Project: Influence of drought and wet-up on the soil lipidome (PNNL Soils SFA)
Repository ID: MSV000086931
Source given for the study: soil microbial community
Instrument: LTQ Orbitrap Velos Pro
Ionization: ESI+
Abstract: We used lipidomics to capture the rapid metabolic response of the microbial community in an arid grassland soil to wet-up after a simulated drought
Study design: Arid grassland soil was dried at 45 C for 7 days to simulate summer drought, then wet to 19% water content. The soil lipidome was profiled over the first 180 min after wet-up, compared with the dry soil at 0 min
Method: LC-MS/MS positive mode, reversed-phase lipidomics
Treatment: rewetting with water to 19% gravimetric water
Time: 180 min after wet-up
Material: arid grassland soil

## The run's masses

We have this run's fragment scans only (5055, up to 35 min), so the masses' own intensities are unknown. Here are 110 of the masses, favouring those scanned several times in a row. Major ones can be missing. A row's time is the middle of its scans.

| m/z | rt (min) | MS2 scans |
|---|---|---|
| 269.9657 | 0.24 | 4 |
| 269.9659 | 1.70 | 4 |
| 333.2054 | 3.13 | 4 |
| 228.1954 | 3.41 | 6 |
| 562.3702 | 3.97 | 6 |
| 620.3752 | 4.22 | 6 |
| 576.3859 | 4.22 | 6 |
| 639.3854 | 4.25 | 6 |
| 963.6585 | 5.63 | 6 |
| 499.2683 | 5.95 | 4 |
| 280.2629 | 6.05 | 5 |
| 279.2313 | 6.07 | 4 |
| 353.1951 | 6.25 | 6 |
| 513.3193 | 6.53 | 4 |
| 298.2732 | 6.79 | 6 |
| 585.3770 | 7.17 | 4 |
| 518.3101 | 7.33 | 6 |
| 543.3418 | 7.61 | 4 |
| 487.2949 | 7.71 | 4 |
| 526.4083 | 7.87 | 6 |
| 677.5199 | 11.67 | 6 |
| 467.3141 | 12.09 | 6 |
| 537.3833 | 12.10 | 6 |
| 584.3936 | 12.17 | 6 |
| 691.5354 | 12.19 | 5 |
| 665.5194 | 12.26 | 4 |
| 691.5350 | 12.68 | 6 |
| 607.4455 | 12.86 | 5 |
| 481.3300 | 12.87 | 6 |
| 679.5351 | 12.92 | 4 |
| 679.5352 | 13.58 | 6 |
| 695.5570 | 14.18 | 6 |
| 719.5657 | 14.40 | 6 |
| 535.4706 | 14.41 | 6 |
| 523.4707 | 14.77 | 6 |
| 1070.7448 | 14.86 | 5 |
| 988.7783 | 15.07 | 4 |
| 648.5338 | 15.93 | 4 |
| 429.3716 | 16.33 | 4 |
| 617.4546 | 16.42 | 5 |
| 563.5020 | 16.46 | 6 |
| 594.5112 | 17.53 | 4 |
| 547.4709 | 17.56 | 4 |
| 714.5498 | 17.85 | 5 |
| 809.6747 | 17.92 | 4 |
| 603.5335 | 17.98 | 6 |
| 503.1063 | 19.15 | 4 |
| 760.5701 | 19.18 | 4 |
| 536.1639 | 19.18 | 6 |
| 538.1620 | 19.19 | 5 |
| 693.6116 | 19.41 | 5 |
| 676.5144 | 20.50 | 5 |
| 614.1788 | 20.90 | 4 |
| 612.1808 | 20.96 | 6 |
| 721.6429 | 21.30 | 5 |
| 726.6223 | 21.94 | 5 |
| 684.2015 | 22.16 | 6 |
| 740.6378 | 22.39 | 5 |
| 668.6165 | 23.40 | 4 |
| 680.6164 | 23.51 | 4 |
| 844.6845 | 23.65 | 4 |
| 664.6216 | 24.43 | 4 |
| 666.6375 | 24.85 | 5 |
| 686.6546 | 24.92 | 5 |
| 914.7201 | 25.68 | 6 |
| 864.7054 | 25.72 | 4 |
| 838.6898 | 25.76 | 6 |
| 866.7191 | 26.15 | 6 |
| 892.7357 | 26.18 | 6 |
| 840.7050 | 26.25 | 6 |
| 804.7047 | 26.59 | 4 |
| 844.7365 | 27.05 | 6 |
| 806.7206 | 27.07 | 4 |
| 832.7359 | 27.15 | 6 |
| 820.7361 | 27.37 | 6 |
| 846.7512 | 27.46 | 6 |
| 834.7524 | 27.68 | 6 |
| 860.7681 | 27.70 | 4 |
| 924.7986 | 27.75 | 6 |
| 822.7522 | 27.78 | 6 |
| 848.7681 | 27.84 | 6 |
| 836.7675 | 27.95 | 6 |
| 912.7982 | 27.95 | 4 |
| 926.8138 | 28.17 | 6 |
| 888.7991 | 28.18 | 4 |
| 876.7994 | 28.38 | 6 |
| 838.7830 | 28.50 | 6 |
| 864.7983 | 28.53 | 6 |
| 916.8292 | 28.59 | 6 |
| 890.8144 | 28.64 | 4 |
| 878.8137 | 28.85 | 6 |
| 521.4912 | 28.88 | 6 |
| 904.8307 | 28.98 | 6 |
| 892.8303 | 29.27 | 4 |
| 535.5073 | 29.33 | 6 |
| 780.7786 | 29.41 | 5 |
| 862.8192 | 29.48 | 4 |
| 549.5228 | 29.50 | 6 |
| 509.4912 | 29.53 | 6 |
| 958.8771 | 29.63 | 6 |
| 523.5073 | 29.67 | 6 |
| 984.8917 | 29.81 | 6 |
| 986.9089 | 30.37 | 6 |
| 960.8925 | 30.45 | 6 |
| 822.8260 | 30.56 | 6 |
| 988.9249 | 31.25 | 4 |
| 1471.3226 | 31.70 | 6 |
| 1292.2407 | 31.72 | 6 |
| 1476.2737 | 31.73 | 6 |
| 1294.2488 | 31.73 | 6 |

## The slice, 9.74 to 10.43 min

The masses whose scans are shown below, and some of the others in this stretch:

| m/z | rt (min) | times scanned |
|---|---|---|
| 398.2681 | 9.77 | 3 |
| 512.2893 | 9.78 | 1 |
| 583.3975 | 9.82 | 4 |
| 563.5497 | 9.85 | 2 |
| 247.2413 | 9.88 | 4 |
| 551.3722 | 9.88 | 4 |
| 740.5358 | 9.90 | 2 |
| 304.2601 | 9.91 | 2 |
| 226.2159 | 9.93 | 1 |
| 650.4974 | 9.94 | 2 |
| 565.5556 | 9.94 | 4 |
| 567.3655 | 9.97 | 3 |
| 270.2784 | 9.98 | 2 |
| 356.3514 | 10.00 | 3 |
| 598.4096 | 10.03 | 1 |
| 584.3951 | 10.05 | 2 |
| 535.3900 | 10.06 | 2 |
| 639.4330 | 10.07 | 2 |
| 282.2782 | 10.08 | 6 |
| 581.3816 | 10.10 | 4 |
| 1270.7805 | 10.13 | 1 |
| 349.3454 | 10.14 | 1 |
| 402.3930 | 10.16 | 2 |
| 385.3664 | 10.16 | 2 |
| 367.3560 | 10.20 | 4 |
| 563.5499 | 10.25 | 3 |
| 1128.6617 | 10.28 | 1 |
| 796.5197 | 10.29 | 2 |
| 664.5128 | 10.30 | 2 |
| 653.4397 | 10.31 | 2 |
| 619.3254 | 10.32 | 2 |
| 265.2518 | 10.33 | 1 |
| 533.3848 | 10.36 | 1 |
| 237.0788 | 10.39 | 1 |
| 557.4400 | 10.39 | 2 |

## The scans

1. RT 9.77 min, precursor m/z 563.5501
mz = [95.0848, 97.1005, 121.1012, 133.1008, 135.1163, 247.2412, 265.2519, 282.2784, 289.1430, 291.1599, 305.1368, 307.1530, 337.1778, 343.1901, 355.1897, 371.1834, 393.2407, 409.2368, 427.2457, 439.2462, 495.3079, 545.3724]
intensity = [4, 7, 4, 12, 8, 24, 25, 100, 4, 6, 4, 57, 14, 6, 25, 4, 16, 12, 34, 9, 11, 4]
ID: Ion formula C36H71N2O2+; adduct and structure open. This scan alone may not settle the call.

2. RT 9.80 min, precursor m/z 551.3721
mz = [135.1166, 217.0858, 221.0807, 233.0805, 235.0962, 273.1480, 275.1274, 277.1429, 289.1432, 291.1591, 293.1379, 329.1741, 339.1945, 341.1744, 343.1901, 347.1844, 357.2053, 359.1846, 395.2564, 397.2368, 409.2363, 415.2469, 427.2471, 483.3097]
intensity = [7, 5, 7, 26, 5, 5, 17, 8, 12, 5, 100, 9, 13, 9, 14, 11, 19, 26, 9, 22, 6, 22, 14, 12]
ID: Best ion formula, uncertain: C35H51O5+. (p = 0.76). Likely class: Prenol lipids.
Peak assignments: 483.3097 C30H43O5+ (loss of C5H8); 427.2471 C26H35O5+; 415.2469 C25H35O5+; 409.2363 C26H33O4+; 397.2368 C25H33O4+; 395.2564 C26H35O3+; 359.1846 C21H27O5+; 357.2053 C22H29O4+; 347.1844 C20H27O5+; 343.1901 C21H27O4+; 341.1744 C21H25O4+; 339.1945 C22H27O3+; 329.1741 C20H25O4+; 293.1379 C16H21O5+; 291.1591 C17H23O4+; 289.1432 C17H21O4+; 277.1429 C16H21O4+; 275.1274 C16H19O4+; 273.1480 C17H21O3+; 235.0962 C13H15O4+; 233.0805 C13H13O4+; 221.0807 C12H13O4+; 217.0858 C13H13O3+; 135.1166 C10H15+

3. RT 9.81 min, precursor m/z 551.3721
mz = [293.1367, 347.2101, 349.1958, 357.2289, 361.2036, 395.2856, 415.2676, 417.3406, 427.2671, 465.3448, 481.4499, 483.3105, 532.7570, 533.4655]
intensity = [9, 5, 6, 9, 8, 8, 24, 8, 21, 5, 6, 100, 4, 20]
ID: Best ion formula, uncertain: C35H51O5+. This scan alone may not settle the call. (p = 0.75).
Peak assignments: 483.3105 C30H43O5+ (loss of C5H8); 293.1367 C16H21O5+

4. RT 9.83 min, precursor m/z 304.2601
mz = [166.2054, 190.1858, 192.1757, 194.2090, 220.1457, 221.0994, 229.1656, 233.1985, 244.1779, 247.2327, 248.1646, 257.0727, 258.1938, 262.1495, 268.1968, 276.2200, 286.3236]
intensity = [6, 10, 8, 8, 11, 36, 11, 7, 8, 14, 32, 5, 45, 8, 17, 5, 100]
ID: Ion formula C18H35NNaO+; adduct and structure open. This ion alone may not settle the call. Much of the strong signal is not assigned to this ion.

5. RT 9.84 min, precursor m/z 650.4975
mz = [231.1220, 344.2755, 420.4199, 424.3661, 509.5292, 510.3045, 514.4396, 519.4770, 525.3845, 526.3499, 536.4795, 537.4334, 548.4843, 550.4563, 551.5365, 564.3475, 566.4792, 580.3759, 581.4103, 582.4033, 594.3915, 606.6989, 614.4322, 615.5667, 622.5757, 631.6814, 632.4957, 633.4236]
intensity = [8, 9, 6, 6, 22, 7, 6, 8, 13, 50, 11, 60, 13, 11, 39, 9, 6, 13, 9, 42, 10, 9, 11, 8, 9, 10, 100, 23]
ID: Best ion formula, uncertain: C38H68NO7+.

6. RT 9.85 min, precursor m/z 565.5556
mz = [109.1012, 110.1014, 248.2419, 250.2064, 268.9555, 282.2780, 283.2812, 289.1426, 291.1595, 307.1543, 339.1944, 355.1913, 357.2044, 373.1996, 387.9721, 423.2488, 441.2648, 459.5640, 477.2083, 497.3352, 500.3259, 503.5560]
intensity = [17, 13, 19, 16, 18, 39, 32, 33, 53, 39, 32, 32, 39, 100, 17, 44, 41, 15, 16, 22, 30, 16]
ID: Best ion formula, uncertain: C36H71N2O2+. What was isolated is the M+2 isotope of that ion.

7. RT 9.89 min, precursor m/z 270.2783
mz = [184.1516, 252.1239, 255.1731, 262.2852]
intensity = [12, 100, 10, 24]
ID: Best ion formula, uncertain: C17H36NO+.

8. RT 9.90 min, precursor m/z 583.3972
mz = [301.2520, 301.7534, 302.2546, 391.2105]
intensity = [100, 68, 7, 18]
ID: Ion C36H55O6+, likely [M+H]+ of C36H54O6; structure open. This scan alone may not settle the call. (p = 0.72).
Peak assignments: 391.2105 C22H31O6+; 301.2520 C21H33O+

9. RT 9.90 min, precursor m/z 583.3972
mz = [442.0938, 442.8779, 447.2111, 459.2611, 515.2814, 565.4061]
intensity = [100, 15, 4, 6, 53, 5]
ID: Best ion formula, uncertain: C36H55O6+. This scan alone may not settle the call. Much of the strong signal is not assigned to this ion.

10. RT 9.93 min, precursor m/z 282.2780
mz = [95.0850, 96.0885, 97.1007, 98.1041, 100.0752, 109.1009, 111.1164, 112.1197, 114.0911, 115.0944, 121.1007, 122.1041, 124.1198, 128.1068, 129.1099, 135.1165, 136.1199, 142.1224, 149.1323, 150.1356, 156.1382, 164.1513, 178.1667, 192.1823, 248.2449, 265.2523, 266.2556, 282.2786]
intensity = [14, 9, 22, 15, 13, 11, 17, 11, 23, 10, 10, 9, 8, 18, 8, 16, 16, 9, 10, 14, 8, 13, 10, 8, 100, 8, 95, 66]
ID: Ion formula C18H36NO+; adduct and structure open. Much of the strong signal is not assigned to this ion.

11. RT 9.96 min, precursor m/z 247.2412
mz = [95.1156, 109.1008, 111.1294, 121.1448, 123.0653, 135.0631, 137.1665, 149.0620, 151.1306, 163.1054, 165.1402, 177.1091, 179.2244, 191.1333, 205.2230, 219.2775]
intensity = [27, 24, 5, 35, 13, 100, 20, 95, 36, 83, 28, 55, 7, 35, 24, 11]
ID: Ion formula C18H31+; adduct and structure open. This scan alone may not settle the call. Much of the strong signal is not assigned to this ion.

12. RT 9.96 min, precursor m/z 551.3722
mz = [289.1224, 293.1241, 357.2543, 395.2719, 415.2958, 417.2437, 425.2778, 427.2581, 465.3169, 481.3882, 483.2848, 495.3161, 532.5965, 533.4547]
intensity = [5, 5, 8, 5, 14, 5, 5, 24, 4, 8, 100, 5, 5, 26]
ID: Best ion formula, uncertain: C35H51O5+. This scan alone may not settle the call. Much of the strong signal is not assigned to this ion.

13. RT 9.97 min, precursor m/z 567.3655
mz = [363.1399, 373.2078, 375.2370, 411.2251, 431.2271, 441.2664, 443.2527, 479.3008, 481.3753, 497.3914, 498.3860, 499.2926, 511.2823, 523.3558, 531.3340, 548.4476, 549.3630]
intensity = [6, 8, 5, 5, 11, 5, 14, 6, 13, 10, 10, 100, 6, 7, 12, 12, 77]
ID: Best ion formula, uncertain: C35H51O6+. This scan alone may not settle the call. Much of the strong signal is not assigned to this ion.

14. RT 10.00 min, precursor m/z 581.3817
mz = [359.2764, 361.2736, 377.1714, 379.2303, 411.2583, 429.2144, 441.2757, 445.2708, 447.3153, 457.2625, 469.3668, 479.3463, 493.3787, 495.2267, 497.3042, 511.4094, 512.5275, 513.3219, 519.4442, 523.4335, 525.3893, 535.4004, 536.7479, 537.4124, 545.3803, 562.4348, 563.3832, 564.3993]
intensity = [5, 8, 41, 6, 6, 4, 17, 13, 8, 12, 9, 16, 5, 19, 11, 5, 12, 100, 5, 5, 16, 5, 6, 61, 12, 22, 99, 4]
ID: Best ion formula, uncertain: C36H53O6+. This scan alone may not settle the call. Much of the strong signal is not assigned to this ion.

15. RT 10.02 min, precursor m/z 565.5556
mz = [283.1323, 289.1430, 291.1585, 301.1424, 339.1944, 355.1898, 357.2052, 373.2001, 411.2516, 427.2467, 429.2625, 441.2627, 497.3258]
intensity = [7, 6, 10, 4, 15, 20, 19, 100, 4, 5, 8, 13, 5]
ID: Best ion formula, uncertain: C36H71N2O2+. What was isolated is the M+2 isotope of that ion.

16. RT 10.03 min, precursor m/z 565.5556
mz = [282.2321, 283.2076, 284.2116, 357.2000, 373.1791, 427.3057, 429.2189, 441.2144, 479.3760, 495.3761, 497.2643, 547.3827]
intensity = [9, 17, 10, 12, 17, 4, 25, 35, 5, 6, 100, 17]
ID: Best ion formula, uncertain: C36H71N2O2+. What was isolated is the M+2 isotope of that ion.

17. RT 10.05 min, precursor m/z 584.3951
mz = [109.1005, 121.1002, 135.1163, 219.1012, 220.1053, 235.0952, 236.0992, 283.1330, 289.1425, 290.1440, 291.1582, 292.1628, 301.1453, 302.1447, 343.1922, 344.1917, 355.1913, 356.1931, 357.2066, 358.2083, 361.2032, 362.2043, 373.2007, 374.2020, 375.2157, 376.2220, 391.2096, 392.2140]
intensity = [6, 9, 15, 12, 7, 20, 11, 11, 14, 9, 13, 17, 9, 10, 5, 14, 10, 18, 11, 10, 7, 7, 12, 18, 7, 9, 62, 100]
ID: By mass alone: 135.1163 C10H15+, 109.1005 C8H13+. No formula scored well. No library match.

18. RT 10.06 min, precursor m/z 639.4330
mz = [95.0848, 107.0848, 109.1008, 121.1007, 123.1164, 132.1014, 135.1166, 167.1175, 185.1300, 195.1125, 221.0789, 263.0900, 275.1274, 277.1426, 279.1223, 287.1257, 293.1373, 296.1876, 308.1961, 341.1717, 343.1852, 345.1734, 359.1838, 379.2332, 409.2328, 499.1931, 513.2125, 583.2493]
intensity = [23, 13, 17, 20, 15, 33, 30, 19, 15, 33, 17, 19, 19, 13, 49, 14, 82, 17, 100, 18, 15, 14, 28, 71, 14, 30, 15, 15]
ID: By mass alone: 167.1175 C9H15N2O+, 135.1166 C10H15+, 132.1014 C6H14NO2+, 123.1164 C9H15+, 121.1007 C9H13+, 109.1008 C8H13+, 107.0848 C8H11+, 95.0848 C7H11+. Tentative formulas, best first: C36H60N2NaO6+, score 0.08. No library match.

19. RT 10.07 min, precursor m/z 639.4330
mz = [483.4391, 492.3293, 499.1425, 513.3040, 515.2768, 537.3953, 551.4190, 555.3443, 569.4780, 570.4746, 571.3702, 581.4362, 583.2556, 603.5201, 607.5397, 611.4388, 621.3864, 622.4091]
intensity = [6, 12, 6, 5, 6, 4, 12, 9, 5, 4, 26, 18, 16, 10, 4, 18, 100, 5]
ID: Losses from the precursor: CO to 611.4388, C5H8 to 571.3702. No formula scored well. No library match.

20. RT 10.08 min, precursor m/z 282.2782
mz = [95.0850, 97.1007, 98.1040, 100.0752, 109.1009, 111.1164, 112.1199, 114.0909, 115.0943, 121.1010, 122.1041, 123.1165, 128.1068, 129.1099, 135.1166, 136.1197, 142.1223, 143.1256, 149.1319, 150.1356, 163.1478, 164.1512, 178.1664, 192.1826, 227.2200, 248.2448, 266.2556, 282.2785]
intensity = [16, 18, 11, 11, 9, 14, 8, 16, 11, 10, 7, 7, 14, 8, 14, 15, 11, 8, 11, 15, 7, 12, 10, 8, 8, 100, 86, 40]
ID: Ion formula C18H36NO+; adduct and structure open. Much of the strong signal is not assigned to this ion.

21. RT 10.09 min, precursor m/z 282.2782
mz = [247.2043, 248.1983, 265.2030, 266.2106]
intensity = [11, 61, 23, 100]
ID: Best ion formula, uncertain: C18H36NO+. Much of the strong signal is not assigned to this ion.

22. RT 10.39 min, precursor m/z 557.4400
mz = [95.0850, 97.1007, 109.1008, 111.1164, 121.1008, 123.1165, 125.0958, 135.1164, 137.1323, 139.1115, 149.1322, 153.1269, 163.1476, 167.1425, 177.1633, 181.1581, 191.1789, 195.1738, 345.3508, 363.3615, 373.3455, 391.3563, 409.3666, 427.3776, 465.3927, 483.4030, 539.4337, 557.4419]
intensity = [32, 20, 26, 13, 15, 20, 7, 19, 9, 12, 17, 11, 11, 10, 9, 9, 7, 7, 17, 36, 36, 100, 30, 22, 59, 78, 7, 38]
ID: Best ion formula, uncertain: C32H61O7+. (p = 0.56).
Peak assignments: 557.4419 precursor; 483.4030 C29H55O5+ (loss of C3H6O2); 465.3927 C29H53O4+ (loss of C3H8O3); 427.3776 C26H51O4+; 409.3666 C26H49O3+; 391.3563 C26H47O2+; 363.3615 C25H47O+; 345.3508 C25H45+; 195.1738 C13H23O+; 191.1789 C14H23+; 181.1581 C12H21O+; 177.1633 C13H21+; 167.1425 C11H19O+; 163.1476 C12H19+; 153.1269 C10H17O+; 149.1322 C11H17+; 139.1115 C9H15O+; 137.1323 C10H17+; 135.1164 C10H15+; 125.0958 C8H13O+; 123.1165 C9H15+; 121.1008 C9H13+; 111.1164 C8H15+; 109.1008 C8H13+; 97.1007 C7H13+; 95.0850 C7H11+

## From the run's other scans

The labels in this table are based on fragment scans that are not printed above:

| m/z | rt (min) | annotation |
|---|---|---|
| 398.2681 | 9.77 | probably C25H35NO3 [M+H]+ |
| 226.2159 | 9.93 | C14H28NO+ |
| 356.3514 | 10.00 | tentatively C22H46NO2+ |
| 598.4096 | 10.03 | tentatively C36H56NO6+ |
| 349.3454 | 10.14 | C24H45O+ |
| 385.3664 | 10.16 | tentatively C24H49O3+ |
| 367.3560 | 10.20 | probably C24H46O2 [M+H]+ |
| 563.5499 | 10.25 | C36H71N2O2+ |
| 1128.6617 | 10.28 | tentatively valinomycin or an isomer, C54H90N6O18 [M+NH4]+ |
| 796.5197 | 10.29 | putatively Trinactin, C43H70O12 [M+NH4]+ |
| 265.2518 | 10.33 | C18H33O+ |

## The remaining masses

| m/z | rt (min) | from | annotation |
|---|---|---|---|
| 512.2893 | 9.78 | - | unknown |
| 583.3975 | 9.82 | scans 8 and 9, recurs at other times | probably C36H54O6 [M+H]+ (perhaps background, or a peak's tail) |
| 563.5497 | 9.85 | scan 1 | probably C36H71N2O2+ |
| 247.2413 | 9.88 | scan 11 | probably C18H31+ (the spectrum may be mixed) |
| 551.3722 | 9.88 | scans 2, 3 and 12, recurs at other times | tentatively C35H51O5+ (perhaps background, or a peak's tail) |
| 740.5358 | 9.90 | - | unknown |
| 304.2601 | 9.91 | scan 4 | probably C18H35NNaO+ (the spectrum may be mixed) |
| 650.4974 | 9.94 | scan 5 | tentatively C38H68NO7+ |
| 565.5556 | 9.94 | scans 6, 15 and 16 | perhaps an isotope peak of C36H71N2O2+ |
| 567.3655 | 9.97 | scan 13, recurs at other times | tentatively C35H51O6+ (the spectrum may be mixed) (perhaps background, or a peak's tail) |
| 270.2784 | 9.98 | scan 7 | tentatively C17H36NO+ |
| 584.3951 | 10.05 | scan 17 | unknown |
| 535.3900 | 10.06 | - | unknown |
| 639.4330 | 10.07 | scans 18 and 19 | unknown |
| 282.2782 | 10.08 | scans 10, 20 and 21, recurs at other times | probably C18H36NO+ (the spectrum may be mixed) (perhaps background, or a peak's tail) |
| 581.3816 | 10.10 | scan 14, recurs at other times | tentatively C36H53O6+ (the spectrum may be mixed) (perhaps background, or a peak's tail) |
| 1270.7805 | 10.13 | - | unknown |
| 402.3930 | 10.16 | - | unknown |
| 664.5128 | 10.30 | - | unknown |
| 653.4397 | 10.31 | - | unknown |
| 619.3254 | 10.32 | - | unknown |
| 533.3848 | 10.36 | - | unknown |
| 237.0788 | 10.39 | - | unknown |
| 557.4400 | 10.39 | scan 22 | tentatively C32H61O7+ |